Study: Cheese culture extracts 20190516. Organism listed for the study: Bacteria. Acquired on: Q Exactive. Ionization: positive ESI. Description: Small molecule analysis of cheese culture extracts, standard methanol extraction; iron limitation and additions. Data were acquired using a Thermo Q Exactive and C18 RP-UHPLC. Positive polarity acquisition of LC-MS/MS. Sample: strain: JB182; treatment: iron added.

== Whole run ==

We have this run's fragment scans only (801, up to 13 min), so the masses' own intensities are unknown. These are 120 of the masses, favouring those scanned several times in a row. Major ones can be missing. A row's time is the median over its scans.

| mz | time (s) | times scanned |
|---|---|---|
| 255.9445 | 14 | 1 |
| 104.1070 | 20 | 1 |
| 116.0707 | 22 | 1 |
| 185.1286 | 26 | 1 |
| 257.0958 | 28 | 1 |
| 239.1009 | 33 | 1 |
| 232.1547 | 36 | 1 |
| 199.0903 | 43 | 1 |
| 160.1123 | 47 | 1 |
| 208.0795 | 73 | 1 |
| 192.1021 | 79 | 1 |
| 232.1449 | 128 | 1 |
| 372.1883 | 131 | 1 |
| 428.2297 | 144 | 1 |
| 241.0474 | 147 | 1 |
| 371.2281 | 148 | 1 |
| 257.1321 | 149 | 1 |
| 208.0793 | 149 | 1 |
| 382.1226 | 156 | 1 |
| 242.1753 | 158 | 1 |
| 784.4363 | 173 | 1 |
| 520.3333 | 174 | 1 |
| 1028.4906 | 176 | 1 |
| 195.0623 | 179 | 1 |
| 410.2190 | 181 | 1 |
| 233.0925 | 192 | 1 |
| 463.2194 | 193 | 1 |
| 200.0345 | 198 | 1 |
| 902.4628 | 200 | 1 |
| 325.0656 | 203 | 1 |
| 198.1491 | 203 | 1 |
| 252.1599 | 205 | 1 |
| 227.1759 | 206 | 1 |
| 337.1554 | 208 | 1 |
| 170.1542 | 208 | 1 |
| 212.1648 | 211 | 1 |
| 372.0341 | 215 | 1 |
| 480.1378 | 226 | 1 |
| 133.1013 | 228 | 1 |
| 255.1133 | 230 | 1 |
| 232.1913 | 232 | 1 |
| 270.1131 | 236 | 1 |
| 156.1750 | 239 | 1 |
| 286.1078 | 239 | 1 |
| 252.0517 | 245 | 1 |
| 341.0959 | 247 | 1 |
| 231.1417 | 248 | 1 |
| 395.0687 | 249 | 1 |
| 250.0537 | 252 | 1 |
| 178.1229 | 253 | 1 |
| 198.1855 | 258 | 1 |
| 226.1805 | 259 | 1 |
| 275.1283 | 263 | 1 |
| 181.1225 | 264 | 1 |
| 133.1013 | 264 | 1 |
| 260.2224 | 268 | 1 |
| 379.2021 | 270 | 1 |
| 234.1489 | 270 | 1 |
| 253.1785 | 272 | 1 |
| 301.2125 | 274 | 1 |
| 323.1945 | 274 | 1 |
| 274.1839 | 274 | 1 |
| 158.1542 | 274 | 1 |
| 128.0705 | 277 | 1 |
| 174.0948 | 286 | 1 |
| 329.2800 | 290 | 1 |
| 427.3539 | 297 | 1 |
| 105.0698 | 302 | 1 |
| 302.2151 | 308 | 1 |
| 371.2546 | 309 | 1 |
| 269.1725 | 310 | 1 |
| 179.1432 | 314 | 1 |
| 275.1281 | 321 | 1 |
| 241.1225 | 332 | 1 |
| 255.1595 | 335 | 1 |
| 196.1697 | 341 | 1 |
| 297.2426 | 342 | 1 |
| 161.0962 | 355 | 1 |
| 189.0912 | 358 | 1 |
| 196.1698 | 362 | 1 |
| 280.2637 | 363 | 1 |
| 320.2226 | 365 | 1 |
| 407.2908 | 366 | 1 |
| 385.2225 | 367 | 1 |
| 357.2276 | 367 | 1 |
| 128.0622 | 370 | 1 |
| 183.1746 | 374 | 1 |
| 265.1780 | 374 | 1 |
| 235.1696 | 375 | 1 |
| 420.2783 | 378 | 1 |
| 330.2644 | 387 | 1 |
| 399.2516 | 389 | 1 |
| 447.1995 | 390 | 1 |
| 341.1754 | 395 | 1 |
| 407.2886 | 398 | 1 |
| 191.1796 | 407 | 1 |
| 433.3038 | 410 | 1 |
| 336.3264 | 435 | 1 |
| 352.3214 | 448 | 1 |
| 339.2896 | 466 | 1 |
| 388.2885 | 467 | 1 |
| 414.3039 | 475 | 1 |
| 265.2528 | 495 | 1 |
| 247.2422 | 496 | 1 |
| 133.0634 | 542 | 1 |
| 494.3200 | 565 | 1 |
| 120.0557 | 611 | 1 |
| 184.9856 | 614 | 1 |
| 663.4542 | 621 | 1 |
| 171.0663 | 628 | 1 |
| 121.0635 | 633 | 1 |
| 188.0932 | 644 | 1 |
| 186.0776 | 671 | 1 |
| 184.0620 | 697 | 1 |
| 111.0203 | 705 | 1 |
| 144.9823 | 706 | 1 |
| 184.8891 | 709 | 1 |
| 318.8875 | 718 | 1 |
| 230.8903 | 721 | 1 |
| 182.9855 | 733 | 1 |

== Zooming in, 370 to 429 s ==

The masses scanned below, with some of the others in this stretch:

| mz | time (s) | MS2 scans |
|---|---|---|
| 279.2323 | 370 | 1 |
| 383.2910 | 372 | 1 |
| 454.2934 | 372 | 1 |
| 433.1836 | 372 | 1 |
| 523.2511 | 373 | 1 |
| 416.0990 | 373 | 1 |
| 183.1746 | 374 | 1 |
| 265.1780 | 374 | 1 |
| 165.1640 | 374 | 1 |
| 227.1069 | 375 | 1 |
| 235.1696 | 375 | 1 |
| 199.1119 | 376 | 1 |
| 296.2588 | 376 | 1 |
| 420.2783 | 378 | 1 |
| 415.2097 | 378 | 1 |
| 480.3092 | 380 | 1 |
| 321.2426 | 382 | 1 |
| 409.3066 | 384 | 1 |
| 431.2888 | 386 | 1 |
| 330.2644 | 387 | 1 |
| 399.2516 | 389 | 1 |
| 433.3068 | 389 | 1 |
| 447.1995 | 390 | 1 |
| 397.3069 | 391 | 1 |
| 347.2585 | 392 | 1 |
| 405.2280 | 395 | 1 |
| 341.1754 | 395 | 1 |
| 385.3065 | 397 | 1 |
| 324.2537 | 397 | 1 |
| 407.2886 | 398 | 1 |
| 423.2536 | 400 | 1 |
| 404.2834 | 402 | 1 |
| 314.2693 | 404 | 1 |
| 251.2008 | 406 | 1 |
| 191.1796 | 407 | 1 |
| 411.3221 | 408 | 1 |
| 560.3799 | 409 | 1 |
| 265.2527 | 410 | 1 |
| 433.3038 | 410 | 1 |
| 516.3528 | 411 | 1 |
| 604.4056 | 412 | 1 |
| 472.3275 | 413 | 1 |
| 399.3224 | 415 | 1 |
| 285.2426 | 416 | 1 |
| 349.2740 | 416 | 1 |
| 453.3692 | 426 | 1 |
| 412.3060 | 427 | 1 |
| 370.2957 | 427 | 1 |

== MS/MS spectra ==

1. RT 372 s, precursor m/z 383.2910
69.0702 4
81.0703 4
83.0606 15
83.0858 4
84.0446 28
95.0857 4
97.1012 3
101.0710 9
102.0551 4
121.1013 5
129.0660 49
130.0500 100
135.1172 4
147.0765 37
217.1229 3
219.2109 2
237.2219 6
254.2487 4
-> Lipid FA 16:1 amide of glutamine (C21H38N2O4, [M+H]+), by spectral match.
Assigned peaks:
- m/z 254.2487 C16H32NO+ loss of C5H7NO3
- m/z 237.2219 C16H29O+ loss of C5H10N2O3
- m/z 219.2109 C16H27+ loss of C5H12N2O4
- m/z 147.0765 C5H11N2O3+
- m/z 135.1172 C10H15+
- m/z 130.0500 C5H8NO3+
- m/z 129.0660 C5H9N2O2+
- m/z 121.1013 C9H13+
- m/z 102.0551 C4H8NO2+
- m/z 101.0710 C4H9N2O+
- m/z 97.1012 C7H13+
- m/z 95.0857 C7H11+
- m/z 84.0446 C4H6NO+
- m/z 83.0858 C6H11+
- m/z 83.0606 C4H7N2+
- m/z 81.0703 C6H9+

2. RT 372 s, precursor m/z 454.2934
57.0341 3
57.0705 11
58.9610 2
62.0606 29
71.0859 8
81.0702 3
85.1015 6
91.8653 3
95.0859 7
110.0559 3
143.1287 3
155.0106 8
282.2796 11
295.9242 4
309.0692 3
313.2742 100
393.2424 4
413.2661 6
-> Lipid: LPE 16:0 (C21H44NO7P, [M+H]+).
Assigned peaks:
- m/z 413.2661 C19H42O7P+ loss of C2H3N
- m/z 313.2742 C19H37O3+ loss of C2H8NO4P
- m/z 282.2796 C18H36NO+ loss of C3H9O6P
- m/z 155.0106 C3H8O5P+
- m/z 95.0859 C7H11+
- m/z 85.1015 C6H13+
- m/z 71.0859 C5H11+
- m/z 62.0606 C2H8NO+
- m/z 57.0705 C4H9+

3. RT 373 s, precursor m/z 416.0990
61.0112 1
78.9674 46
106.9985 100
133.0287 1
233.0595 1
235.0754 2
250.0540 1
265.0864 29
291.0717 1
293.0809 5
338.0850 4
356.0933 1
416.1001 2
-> Ion C21H22NO4S2+; neutral C21H21NO4S2, RDBE 12; structure open.
Assigned peaks:
- m/z 416.1001 C21H22NO4S2+ (precursor)
- m/z 293.0809 C18H13O4+ loss of C3H9NS2
- m/z 265.0864 C17H13O3+ loss of C4H9NOS2
- m/z 106.9985 C3H7S2+
- m/z 78.9674 CH3S2+

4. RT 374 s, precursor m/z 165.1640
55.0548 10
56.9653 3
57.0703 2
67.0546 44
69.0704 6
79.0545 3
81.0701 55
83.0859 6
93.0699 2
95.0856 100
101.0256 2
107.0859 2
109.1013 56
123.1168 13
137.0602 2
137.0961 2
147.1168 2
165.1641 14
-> The ion is C12H21+.
Assigned peaks:
- m/z 165.1641 C12H21+ (precursor)
- m/z 123.1168 C9H15+ loss of C3H6
- m/z 109.1013 C8H13+ loss of C4H8
- m/z 95.0856 C7H11+ loss of C5H10
- m/z 83.0859 C6H11+ loss of C6H10
- m/z 81.0701 C6H9+ loss of C6H12
- m/z 69.0704 C5H9+ loss of C7H12
- m/z 67.0546 C5H7+ loss of C7H14
- m/z 55.0548 C4H7+ loss of C8H14

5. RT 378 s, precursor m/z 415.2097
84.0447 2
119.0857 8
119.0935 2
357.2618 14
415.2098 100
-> Tentative composition C22H32NaO6+.

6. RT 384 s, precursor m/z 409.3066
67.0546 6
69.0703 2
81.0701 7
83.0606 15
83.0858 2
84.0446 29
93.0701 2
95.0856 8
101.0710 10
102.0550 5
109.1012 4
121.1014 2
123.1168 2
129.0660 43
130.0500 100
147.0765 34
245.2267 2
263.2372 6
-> Likely formula C23H40N2O4 ([M+H]+, ion C23H41N2O4+).
Assigned peaks:
- m/z 263.2372 C18H31O+ loss of C5H10N2O3
- m/z 147.0765 C5H11N2O3+
- m/z 130.0500 C5H8NO3+
- m/z 129.0660 C5H9N2O2+
- m/z 109.1012 C8H13+
- m/z 102.0550 C4H8NO2+
- m/z 101.0710 C4H9N2O+
- m/z 95.0856 C7H11+
- m/z 84.0446 C4H6NO+
- m/z 83.0606 C4H7N2+
- m/z 81.0701 C6H9+
- m/z 67.0546 C5H7+

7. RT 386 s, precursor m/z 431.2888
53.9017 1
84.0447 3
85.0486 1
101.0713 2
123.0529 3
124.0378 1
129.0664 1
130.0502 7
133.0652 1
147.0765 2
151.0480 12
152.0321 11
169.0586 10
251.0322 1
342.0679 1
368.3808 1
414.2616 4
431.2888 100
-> Comes out with scan 6, and together they fit one molecule, C23H40N2O4, as [M+H]+ there and [M+Na]+ here. Tentatively the lipid FA 18:2 amide of glutamine (C23H40N2O4, [M+Na]+).
Assigned peaks:
- m/z 431.2888 C23H40N2NaO4+ (precursor)
- m/z 414.2616 C23H37NNaO4+ loss of NH3
- m/z 169.0586 C5H10N2NaO3+
- m/z 152.0321 C5H7NNaO3+
- m/z 151.0480 C5H8N2NaO2+
- m/z 147.0765 C5H11N2O3+
- m/z 133.0652 C9H9O+
- m/z 130.0502 C5H8NO3+
- m/z 129.0664 C5H9N2O2+
- m/z 124.0378 C4H7NNaO2+
- m/z 123.0529 C4H8N2NaO+
- m/z 101.0713 C4H9N2O+
- m/z 84.0447 C4H6NO+

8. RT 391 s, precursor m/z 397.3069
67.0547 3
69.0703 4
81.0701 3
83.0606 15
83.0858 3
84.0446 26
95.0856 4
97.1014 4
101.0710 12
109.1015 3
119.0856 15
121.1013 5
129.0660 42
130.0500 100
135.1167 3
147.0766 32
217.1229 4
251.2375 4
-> Likely formula C22H40N2O4 ([M+H]+, ion C22H41N2O4+). Likely class: Carboxylic acids and derivatives.
Assigned peaks:
- m/z 251.2375 C17H31O+ loss of C5H10N2O3
- m/z 147.0766 C5H11N2O3+
- m/z 130.0500 C5H8NO3+
- m/z 129.0660 C5H9N2O2+
- m/z 121.1013 C9H13+
- m/z 119.0856 C9H11+
- m/z 101.0710 C4H9N2O+
- m/z 84.0446 C4H6NO+
- m/z 83.0606 C4H7N2+
- m/z 69.0703 C5H9+

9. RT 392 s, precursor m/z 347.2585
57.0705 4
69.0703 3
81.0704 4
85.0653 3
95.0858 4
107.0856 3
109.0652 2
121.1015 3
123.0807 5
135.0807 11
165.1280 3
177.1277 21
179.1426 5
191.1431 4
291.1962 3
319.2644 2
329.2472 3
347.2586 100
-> The ion is C22H35O3+.
Assigned peaks:
- m/z 347.2586 C22H35O3+ (precursor)
- m/z 329.2472 C22H33O2+ loss of H2O
- m/z 319.2644 C21H35O2+ loss of CO
- m/z 291.1962 C18H27O3+ loss of C4H8
- m/z 191.1431 C13H19O+ loss of C9H16O2
- m/z 179.1426 C12H19O+ loss of C10H16O2
- m/z 177.1277 C12H17O+ loss of C10H18O2
- m/z 165.1280 C11H17O+ loss of C11H18O2
- m/z 135.0807 C9H11O+
- m/z 123.0807 C8H11O+
- m/z 121.1015 C9H13+
- m/z 109.0652 C7H9O+
- m/z 107.0856 C8H11+
- m/z 95.0858 C7H11+
- m/z 85.0653 C5H9O+
- m/z 81.0704 C6H9+
- m/z 69.0703 C5H9+
- m/z 57.0705 C4H9+
Possible structures for C22H34O3 [M+H]+ (probability):
- CCCC=Cc1oc(C=CCCCCCCCCC(=O)O)c(C)c1C (in silico) 10%
- not listed 90%

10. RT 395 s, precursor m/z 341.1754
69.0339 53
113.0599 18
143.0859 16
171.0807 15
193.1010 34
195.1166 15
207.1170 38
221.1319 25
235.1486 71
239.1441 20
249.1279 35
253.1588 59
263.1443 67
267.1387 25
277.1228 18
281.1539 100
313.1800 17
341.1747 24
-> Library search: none. No confident formula. Neutral losses: CO to 313.1800, C2H4O2 to 281.1539, C6H10O4 to 195.1166. Low-mass fragments fit 143.0859 C11H11+, 113.0599 C6H9O2+, 69.0339 C4H5O+.

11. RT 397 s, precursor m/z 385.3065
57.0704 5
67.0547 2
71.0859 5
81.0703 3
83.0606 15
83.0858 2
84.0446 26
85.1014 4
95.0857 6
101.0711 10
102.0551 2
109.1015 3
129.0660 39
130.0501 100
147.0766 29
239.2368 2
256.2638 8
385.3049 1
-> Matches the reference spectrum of Gln-C16:0. Formula C21H40N2O4, ion [M+H]+, structure CCCCCCCCCCCCCCCC(=O)NC(CCC(N)=O)C(=O)O. The spectrum does not place double bonds or branches.
Assigned peaks:
- m/z 385.3049 C21H41N2O4+ (precursor)
- m/z 256.2638 C16H34NO+ loss of C5H7NO3
- m/z 239.2368 C16H31O+ loss of C5H10N2O3
- m/z 147.0766 C5H11N2O3+
- m/z 130.0501 C5H8NO3+
- m/z 129.0660 C5H9N2O2+
- m/z 109.1015 C8H13+
- m/z 102.0551 C4H8NO2+
- m/z 101.0711 C4H9N2O+
- m/z 95.0857 C7H11+
- m/z 85.1014 C6H13+
- m/z 84.0446 C4H6NO+
- m/z 83.0858 C6H11+
- m/z 83.0606 C4H7N2+
- m/z 81.0703 C6H9+

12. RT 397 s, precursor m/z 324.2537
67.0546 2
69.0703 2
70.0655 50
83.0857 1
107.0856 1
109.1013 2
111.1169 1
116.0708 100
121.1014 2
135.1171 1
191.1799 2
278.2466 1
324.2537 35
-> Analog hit: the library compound | CCCCCCCCCCCC(=O)N1CCCC1C(=O)O | [M+H]+ | delta +26.0157 | +C2H2. Likely C19H33NO3, observed as [M+H]+. Likely change: C2H2 more (two carbons and a double bond).
Assigned peaks:
- m/z 324.2537 C19H34NO3+ (precursor)
- m/z 135.1171 C10H15+ loss of C9H19NO3
- m/z 121.1014 C9H13+
- m/z 116.0708 C5H10NO2+
- m/z 111.1169 C8H15+
- m/z 109.1013 C8H13+
- m/z 107.0856 C8H11+
- m/z 83.0857 C6H11+
- m/z 70.0655 C4H8N+
- m/z 67.0546 C5H7+

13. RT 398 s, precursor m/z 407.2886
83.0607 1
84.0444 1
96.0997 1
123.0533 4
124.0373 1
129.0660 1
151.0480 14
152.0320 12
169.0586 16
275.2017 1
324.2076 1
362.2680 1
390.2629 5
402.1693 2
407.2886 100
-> Appears at about the same time as scan 11, and the two masses fit one molecule, C21H40N2O4, as [M+H]+ there and [M+Na]+ here. C21H40N2O4, [M+Na]+: Gln-C16:0 or an isomer (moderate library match). C(CCCCCCCCC)CCCCCC(=O)NC(CCC(N)=O)C(=O)O Branching and double-bond position are not determined by this spectrum.
Assigned peaks:
- m/z 407.2886 C21H40N2NaO4+ (precursor)
- m/z 169.0586 C5H10N2NaO3+
- m/z 152.0320 C5H7NNaO3+
- m/z 151.0480 C5H8N2NaO2+
- m/z 124.0373 C4H7NNaO2+
- m/z 123.0533 C4H8N2NaO+
- m/z 84.0444 C4H6NO+

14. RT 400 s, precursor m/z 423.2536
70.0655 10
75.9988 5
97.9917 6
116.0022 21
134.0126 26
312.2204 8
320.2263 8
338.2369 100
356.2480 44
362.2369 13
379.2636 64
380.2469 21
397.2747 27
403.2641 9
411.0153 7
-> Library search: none. No confident formula. Neutral losses: HNCO to 380.2469, CO2 to 379.2636. Low-mass fragments fit 70.0655 C4H8N+.

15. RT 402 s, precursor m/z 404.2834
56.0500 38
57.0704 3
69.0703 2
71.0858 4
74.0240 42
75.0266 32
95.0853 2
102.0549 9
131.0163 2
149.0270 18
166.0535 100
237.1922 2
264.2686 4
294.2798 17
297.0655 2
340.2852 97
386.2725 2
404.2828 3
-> Likely formula C21H41NO4S ([M+H]+, ion C21H42NO4S+).
Assigned peaks:
- m/z 404.2828 C21H42NO4S+ (precursor)
- m/z 340.2852 C20H38NO3+ loss of CH4OS
- m/z 294.2798 C19H36NO+ loss of C2H6O3S
- m/z 264.2686 C18H34N+ loss of C3H8O4S
- m/z 166.0535 C5H12NO3S+
- m/z 149.0270 C5H9O3S+
- m/z 102.0549 C4H8NO2+
- m/z 75.0266 C3H7S+
- m/z 74.0240 C2H4NO2+
- m/z 56.0500 C3H6N+
Possible structures for C21H41NO4S [M+H]+ (probability):
- 2-(hexadecanoylamino)-4-methylsulfinylbutanoic acid, CCCCCCCCCCCCCCCC(=O)NC(CCS(C)=O)C(=O)O (in silico) 16%
- not listed 84%

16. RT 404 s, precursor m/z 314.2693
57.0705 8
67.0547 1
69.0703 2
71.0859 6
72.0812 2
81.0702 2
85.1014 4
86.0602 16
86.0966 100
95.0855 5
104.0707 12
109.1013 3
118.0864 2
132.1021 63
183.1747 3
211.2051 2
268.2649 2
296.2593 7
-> Likely formula C18H35NO3 ([M+H]+, ion C18H36NO3+).
Assigned peaks:
- m/z 296.2593 C18H34NO2+ loss of H2O
- m/z 132.1021 C6H14NO2+ loss of C12H22O
- m/z 104.0707 C4H10NO2+
- m/z 95.0855 C7H11+
- m/z 86.0966 C5H12N+
- m/z 86.0602 C4H8NO+
- m/z 71.0859 C5H11+
- m/z 57.0705 C4H9+

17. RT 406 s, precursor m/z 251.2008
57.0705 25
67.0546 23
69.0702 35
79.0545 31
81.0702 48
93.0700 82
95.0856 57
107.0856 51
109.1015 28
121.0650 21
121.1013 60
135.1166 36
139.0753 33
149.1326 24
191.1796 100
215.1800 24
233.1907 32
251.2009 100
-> C16H26O2, seen as [M+H]+. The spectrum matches Sclareolide, CC1(C)CCCC2(C)C1CCC1(C)OC(=O)CC12 (MSI level 2). Stereochemistry is not determined.
Assigned peaks:
- m/z 251.2009 C16H27O2+ (precursor)
- m/z 233.1907 C16H25O+ loss of H2O
- m/z 215.1800 C16H23+ loss of 2 H2O
- m/z 191.1796 C14H23+ loss of C2H4O2
- m/z 149.1326 C11H17+ loss of C5H10O2
- m/z 139.0753 C8H11O2+ loss of C8H16
- m/z 135.1166 C10H15+ loss of C6H12O2
- m/z 121.1013 C9H13+ loss of C7H14O2
- m/z 121.0650 C8H9O+ loss of C8H18O
- m/z 109.1015 C8H13+ loss of C8H14O2
- m/z 107.0856 C8H11+ loss of C8H16O2
- m/z 95.0856 C7H11+ loss of C9H16O2
- m/z 93.0700 C7H9+ loss of C9H18O2
- m/z 81.0702 C6H9+ loss of C10H18O2
- m/z 79.0545 C6H7+ loss of C10H20O2
- m/z 69.0702 C5H9+ loss of C11H18O2
- m/z 67.0546 C5H7+ loss of C11H20O2
- m/z 57.0705 C4H9+ loss of C12H18O2

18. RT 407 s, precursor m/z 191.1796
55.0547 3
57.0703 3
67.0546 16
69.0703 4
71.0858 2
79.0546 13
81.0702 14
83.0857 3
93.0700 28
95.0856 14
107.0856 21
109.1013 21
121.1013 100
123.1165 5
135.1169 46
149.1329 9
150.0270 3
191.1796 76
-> The ion is C14H23+.
Assigned peaks:
- m/z 191.1796 C14H23+ (precursor)
- m/z 149.1329 C11H17+ loss of C3H6
- m/z 135.1169 C10H15+ loss of C4H8
- m/z 123.1165 C9H15+ loss of C5H8
- m/z 121.1013 C9H13+ loss of C5H10
- m/z 109.1013 C8H13+ loss of C6H10
- m/z 107.0856 C8H11+ loss of C6H12
- m/z 95.0856 C7H11+ loss of C7H12
- m/z 93.0700 C7H9+ loss of C7H14
- m/z 81.0702 C6H9+ loss of C8H14
- m/z 79.0546 C6H7+ loss of C8H16
- m/z 67.0546 C5H7+ loss of C9H16

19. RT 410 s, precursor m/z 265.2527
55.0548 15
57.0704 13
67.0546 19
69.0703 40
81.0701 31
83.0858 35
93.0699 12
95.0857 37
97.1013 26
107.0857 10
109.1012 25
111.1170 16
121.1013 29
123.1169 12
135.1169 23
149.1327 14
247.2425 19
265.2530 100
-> FA 18:1, C18H34O2, [M+H-H2O]+ (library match). The chain is known only by its carbons and double bonds.
Assigned peaks:
- m/z 265.2530 C18H33O+ (precursor)
- m/z 247.2425 C18H31+ loss of H2O
- m/z 149.1327 C11H17+ loss of C7H16O
- m/z 135.1169 C10H15+ loss of C8H18O
- m/z 123.1169 C9H15+ loss of C9H18O
- m/z 121.1013 C9H13+ loss of C9H20O
- m/z 111.1170 C8H15+ loss of C10H18O
- m/z 109.1012 C8H13+ loss of C10H20O
- m/z 107.0857 C8H11+ loss of C10H22O
- m/z 97.1013 C7H13+ loss of C11H20O
- m/z 95.0857 C7H11+ loss of C11H22O
- m/z 93.0699 C7H9+ loss of C11H24O
- m/z 83.0858 C6H11+ loss of C12H22O
- m/z 81.0701 C6H9+ loss of C12H24O
- m/z 69.0703 C5H9+ loss of C13H24O
- m/z 67.0546 C5H7+ loss of C13H26O
- m/z 57.0704 C4H9+
- m/z 55.0548 C4H7+

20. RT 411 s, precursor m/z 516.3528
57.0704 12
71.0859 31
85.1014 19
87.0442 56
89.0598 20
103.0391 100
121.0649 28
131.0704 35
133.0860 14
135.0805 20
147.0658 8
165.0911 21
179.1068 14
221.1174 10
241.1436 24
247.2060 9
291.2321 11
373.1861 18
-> Tentatively CCCCCCCCCc1ccc(OCCOCCOCCOCCOCCOCC(=O)O)cc1 or a related isomer (C27H46O8, [M+NH4]+).
Assigned peaks:
- m/z 373.1861 C18H29O8+ loss of C9H21N
- m/z 291.2321 C19H31O2+
- m/z 247.2060 C17H27O+
- m/z 241.1436 C13H21O4+
- m/z 221.1174 C13H17O3+
- m/z 179.1068 C11H15O2+
- m/z 165.0911 C10H13O2+
- m/z 147.0658 C6H11O4+
- m/z 135.0805 C9H11O+
- m/z 131.0704 C6H11O3+
- m/z 121.0649 C8H9O+
- m/z 103.0391 C4H7O3+
- m/z 87.0442 C4H7O2+
- m/z 85.1014 C6H13+
- m/z 71.0859 C5H11+
- m/z 57.0704 C4H9+
Possible structures for C27H46O8 [M+NH4]+ (probability):
- CCCCCCCCCc1ccc(OCCOCCOCCOCCOCCOCC(=O)O)cc1 42%
- CCC(C)CCC(CC)c1ccc(OCCOCCOCCOCCOCCOCC(=O)O)cc1 8%
- not listed 50%

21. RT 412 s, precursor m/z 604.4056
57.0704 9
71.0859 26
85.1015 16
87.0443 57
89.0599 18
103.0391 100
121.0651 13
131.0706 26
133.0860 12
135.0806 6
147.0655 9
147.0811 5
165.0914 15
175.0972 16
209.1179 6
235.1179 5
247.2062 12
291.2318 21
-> Tentatively CCCCCCCCCc1ccc(OCCOCCOCCOCCOCCOCCOCCOCC(=O)O)cc1 or a related isomer (C31H54O10, [M+NH4]+).
Assigned peaks:
- m/z 291.2318 C19H31O2+
- m/z 247.2062 C17H27O+
- m/z 235.1179 C10H19O6+
- m/z 209.1179 C12H17O3+
- m/z 175.0972 C8H15O4+
- m/z 165.0914 C10H13O2+
- m/z 147.0811 C10H11O+
- m/z 147.0655 C6H11O4+
- m/z 135.0806 C9H11O+
- m/z 133.0860 C6H13O3+
- m/z 131.0706 C6H11O3+
- m/z 121.0651 C8H9O+
- m/z 103.0391 C4H7O3+
- m/z 89.0599 C4H9O2+
- m/z 87.0443 C4H7O2+
- m/z 85.1015 C6H13+
- m/z 71.0859 C5H11+
- m/z 57.0704 C4H9+
Possible structures for C31H54O10 [M+NH4]+ (probability):
- CCCCCCCCCc1ccc(OCCOCCOCCOCCOCCOCCOCCOCC(=O)O)cc1 39%
- CCC(C)CCC(CC)c1ccc(OCCOCCOCCOCCOCCOCCOCCOCC(=O)O)cc1 5%
- CCCCCCC(C)(C)c1ccc(OCCOCCOCCOCCOCCOCCOCCOCC(=O)O)cc1 (in silico) 3%
- not listed 53%

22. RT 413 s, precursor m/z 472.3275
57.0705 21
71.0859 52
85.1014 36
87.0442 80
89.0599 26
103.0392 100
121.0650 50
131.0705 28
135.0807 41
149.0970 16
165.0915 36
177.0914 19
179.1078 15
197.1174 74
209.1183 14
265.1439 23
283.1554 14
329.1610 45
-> Tentatively CCCCCCCCCc1ccc(OCCOCCOCCOCCOCC(=O)O)cc1 or a related isomer (C25H42O7, [M+NH4]+).
Assigned peaks:
- m/z 329.1610 C16H25O7+ loss of C9H21N
- m/z 283.1554 C15H23O5+ loss of C10H23NO2
- m/z 209.1183 C12H17O3+
- m/z 197.1174 C11H17O3+
- m/z 179.1078 C11H15O2+
- m/z 177.0914 C11H13O2+
- m/z 165.0915 C10H13O2+
- m/z 149.0970 C10H13O+
- m/z 135.0807 C9H11O+
- m/z 131.0705 C6H11O3+
- m/z 121.0650 C8H9O+
- m/z 103.0392 C4H7O3+
- m/z 87.0442 C4H7O2+
- m/z 85.1014 C6H13+
- m/z 71.0859 C5H11+
- m/z 57.0705 C4H9+
Possible structures for C25H42O7 [M+NH4]+ (probability):
- CCCCCCCCCc1ccc(OCCOCCOCCOCCOCC(=O)O)cc1 21%
- CCC(C)CCC(CC)c1ccc(OCCOCCOCCOCCOCC(=O)O)cc1 9%
- CCCCCCC(C)(C)c1ccc(OCCOCCOCCOCCOCC(=O)O)cc1 (in silico) 5%
- not listed 65%

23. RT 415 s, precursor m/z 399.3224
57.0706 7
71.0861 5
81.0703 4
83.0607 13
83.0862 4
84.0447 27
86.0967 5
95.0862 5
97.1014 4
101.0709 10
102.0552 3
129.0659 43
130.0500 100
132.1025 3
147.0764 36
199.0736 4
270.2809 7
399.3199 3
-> Likely formula C22H42N2O4 ([M+H]+, ion C22H43N2O4+).
Assigned peaks:
- m/z 399.3199 C22H43N2O4+ (precursor)
- m/z 147.0764 C5H11N2O3+
- m/z 130.0500 C5H8NO3+
- m/z 129.0659 C5H9N2O2+
- m/z 101.0709 C4H9N2O+
- m/z 97.1014 C7H13+
- m/z 95.0862 C7H11+
- m/z 86.0967 C5H12N+
- m/z 84.0447 C4H6NO+
- m/z 83.0607 C4H7N2+
- m/z 81.0703 C6H9+
- m/z 71.0861 C5H11+
- m/z 57.0706 C4H9+
Possible structures for C22H42N2O4 [M+H]+ (probability):
- 5-amino-2-(heptadecanoylamino)-5-oxopentanoic acid, CCCCCCCCCCCCCCCCC(=O)NC(CCC(N)=O)C(=O)O (in silico) 12%
- not listed 88%

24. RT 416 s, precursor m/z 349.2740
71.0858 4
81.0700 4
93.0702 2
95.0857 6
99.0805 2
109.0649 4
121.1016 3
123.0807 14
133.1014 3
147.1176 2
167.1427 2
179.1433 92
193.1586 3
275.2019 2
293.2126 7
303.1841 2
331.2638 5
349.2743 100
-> The ion is C22H37O3+.
Assigned peaks:
- m/z 349.2743 C22H37O3+ (precursor)
- m/z 331.2638 C22H35O2+ loss of H2O
- m/z 179.1433 C12H19O+ loss of C10H18O2
- m/z 123.0807 C8H11O+
- m/z 95.0857 C7H11+
- m/z 81.0700 C6H9+

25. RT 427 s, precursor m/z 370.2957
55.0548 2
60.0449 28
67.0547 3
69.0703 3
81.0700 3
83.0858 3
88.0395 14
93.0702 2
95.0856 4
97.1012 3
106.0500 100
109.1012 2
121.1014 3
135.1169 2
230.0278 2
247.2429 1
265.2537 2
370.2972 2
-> The ion is C21H40NO4+.
Assigned peaks:
- m/z 370.2972 C21H40NO4+ (precursor)
- m/z 106.0500 C3H8NO3+
- m/z 88.0395 C3H6NO2+
- m/z 60.0449 C2H6NO+

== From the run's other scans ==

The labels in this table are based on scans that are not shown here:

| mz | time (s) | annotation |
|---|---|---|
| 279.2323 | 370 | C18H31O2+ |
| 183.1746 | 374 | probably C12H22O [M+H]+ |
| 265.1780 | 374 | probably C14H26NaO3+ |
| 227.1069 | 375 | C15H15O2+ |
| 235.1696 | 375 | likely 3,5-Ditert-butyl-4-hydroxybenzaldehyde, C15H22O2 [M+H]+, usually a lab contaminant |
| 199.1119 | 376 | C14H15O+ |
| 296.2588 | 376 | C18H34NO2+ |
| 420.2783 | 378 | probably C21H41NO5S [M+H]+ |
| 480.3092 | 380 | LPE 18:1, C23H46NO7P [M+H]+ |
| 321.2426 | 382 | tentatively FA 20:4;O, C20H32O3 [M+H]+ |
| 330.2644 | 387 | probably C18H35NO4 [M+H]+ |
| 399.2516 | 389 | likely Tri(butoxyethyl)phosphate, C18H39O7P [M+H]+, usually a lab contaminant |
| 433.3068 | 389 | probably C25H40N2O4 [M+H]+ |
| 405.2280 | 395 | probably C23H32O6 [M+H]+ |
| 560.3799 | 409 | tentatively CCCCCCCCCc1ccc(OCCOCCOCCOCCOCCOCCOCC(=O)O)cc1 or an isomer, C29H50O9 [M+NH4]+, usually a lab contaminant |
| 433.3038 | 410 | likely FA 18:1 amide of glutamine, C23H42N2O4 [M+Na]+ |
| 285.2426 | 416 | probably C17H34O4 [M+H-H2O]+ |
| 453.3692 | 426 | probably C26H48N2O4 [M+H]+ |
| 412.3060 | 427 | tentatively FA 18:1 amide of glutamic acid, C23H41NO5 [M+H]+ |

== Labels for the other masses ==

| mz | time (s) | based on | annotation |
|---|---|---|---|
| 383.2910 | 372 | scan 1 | putatively FA 16:1 amide of glutamine, C21H38N2O4 [M+H]+ |
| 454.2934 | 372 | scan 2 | LPE 16:0, C21H44NO7P [M+H]+ |
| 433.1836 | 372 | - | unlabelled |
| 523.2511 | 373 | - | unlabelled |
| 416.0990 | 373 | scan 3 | C21H22NO4S2+ |
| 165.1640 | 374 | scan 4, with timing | probably [M+H-H2O]+ of the molecule that gives 183.1746 (C12H22O) |
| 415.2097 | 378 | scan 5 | tentatively C22H32NaO6+ |
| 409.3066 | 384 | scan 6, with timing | probably [M+H]+ of the molecule that gives 431.2888 (tentatively FA 18:2 amide of glutamine) |
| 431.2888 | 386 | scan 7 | tentatively FA 18:2 amide of glutamine, C23H40N2O4 [M+Na]+ |
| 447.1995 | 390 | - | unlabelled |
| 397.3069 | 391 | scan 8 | probably C22H40N2O4 [M+H]+ |
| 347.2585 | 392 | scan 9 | C22H35O3+ |
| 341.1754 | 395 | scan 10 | unlabelled |
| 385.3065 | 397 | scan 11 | putatively Gln-C16:0 or an isomer, C21H40N2O4 [M+H]+ |
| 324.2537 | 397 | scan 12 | probably C19H33NO3 [M+H]+ |
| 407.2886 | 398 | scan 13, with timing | probably [M+Na]+ of the molecule that gives 385.3065 (putatively Gln-C16:0 or an isomer) |
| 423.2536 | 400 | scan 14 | unlabelled |
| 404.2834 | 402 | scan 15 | probably C21H41NO4S [M+H]+ |
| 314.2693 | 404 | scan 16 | probably C18H35NO3 [M+H]+ |
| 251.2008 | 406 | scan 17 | putatively Sclareolide, C16H26O2 [M+H]+ |
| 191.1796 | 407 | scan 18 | C14H23+ |
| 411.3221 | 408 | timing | probably [M+H]+ of the molecule that gives 433.3038 (likely FA 18:1 amide of glutamine) |
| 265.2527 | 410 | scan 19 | putatively FA 18:1, C18H34O2 [M+H-H2O]+ |
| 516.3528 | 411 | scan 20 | tentatively CCCCCCCCCc1ccc(OCCOCCOCCOCCOCCOCC(=O)O)cc1 or an isomer, C27H46O8 [M+NH4]+, usually a lab contaminant |
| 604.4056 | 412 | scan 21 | tentatively CCCCCCCCCc1ccc(OCCOCCOCCOCCOCCOCCOCCOCC(=O)O)cc1 or an isomer, C31H54O10 [M+NH4]+, usually a lab contaminant |
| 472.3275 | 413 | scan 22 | tentatively CCCCCCCCCc1ccc(OCCOCCOCCOCCOCC(=O)O)cc1 or an isomer, C25H42O7 [M+NH4]+, usually a lab contaminant |
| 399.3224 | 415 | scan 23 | probably C22H42N2O4 [M+H]+ |
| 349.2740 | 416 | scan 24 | C22H37O3+ |
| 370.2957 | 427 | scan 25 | C21H40NO4+ |

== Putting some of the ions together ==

- At 374 s, 2 masses probably come from one molecule, C12H22O: 183.1746 [M+H]+ and 165.1640 [M+H-H2O]+.
- At 386 s, 2 masses probably come from one molecule, tentatively FA 18:2 amide of glutamine (C23H40N2O4): 431.2888 [M+Na]+ and 409.3066 [M+H]+.
- At 397 s, 2 masses probably come from one molecule, putatively Gln-C16:0 or an isomer (C21H40N2O4): 385.3065 [M+H]+ and 407.2886 [M+Na]+.
- At 410 s, 2 masses probably come from one molecule, likely FA 18:1 amide of glutamine (C23H42N2O4): 433.3038 [M+Na]+ and 411.3221 [M+H]+.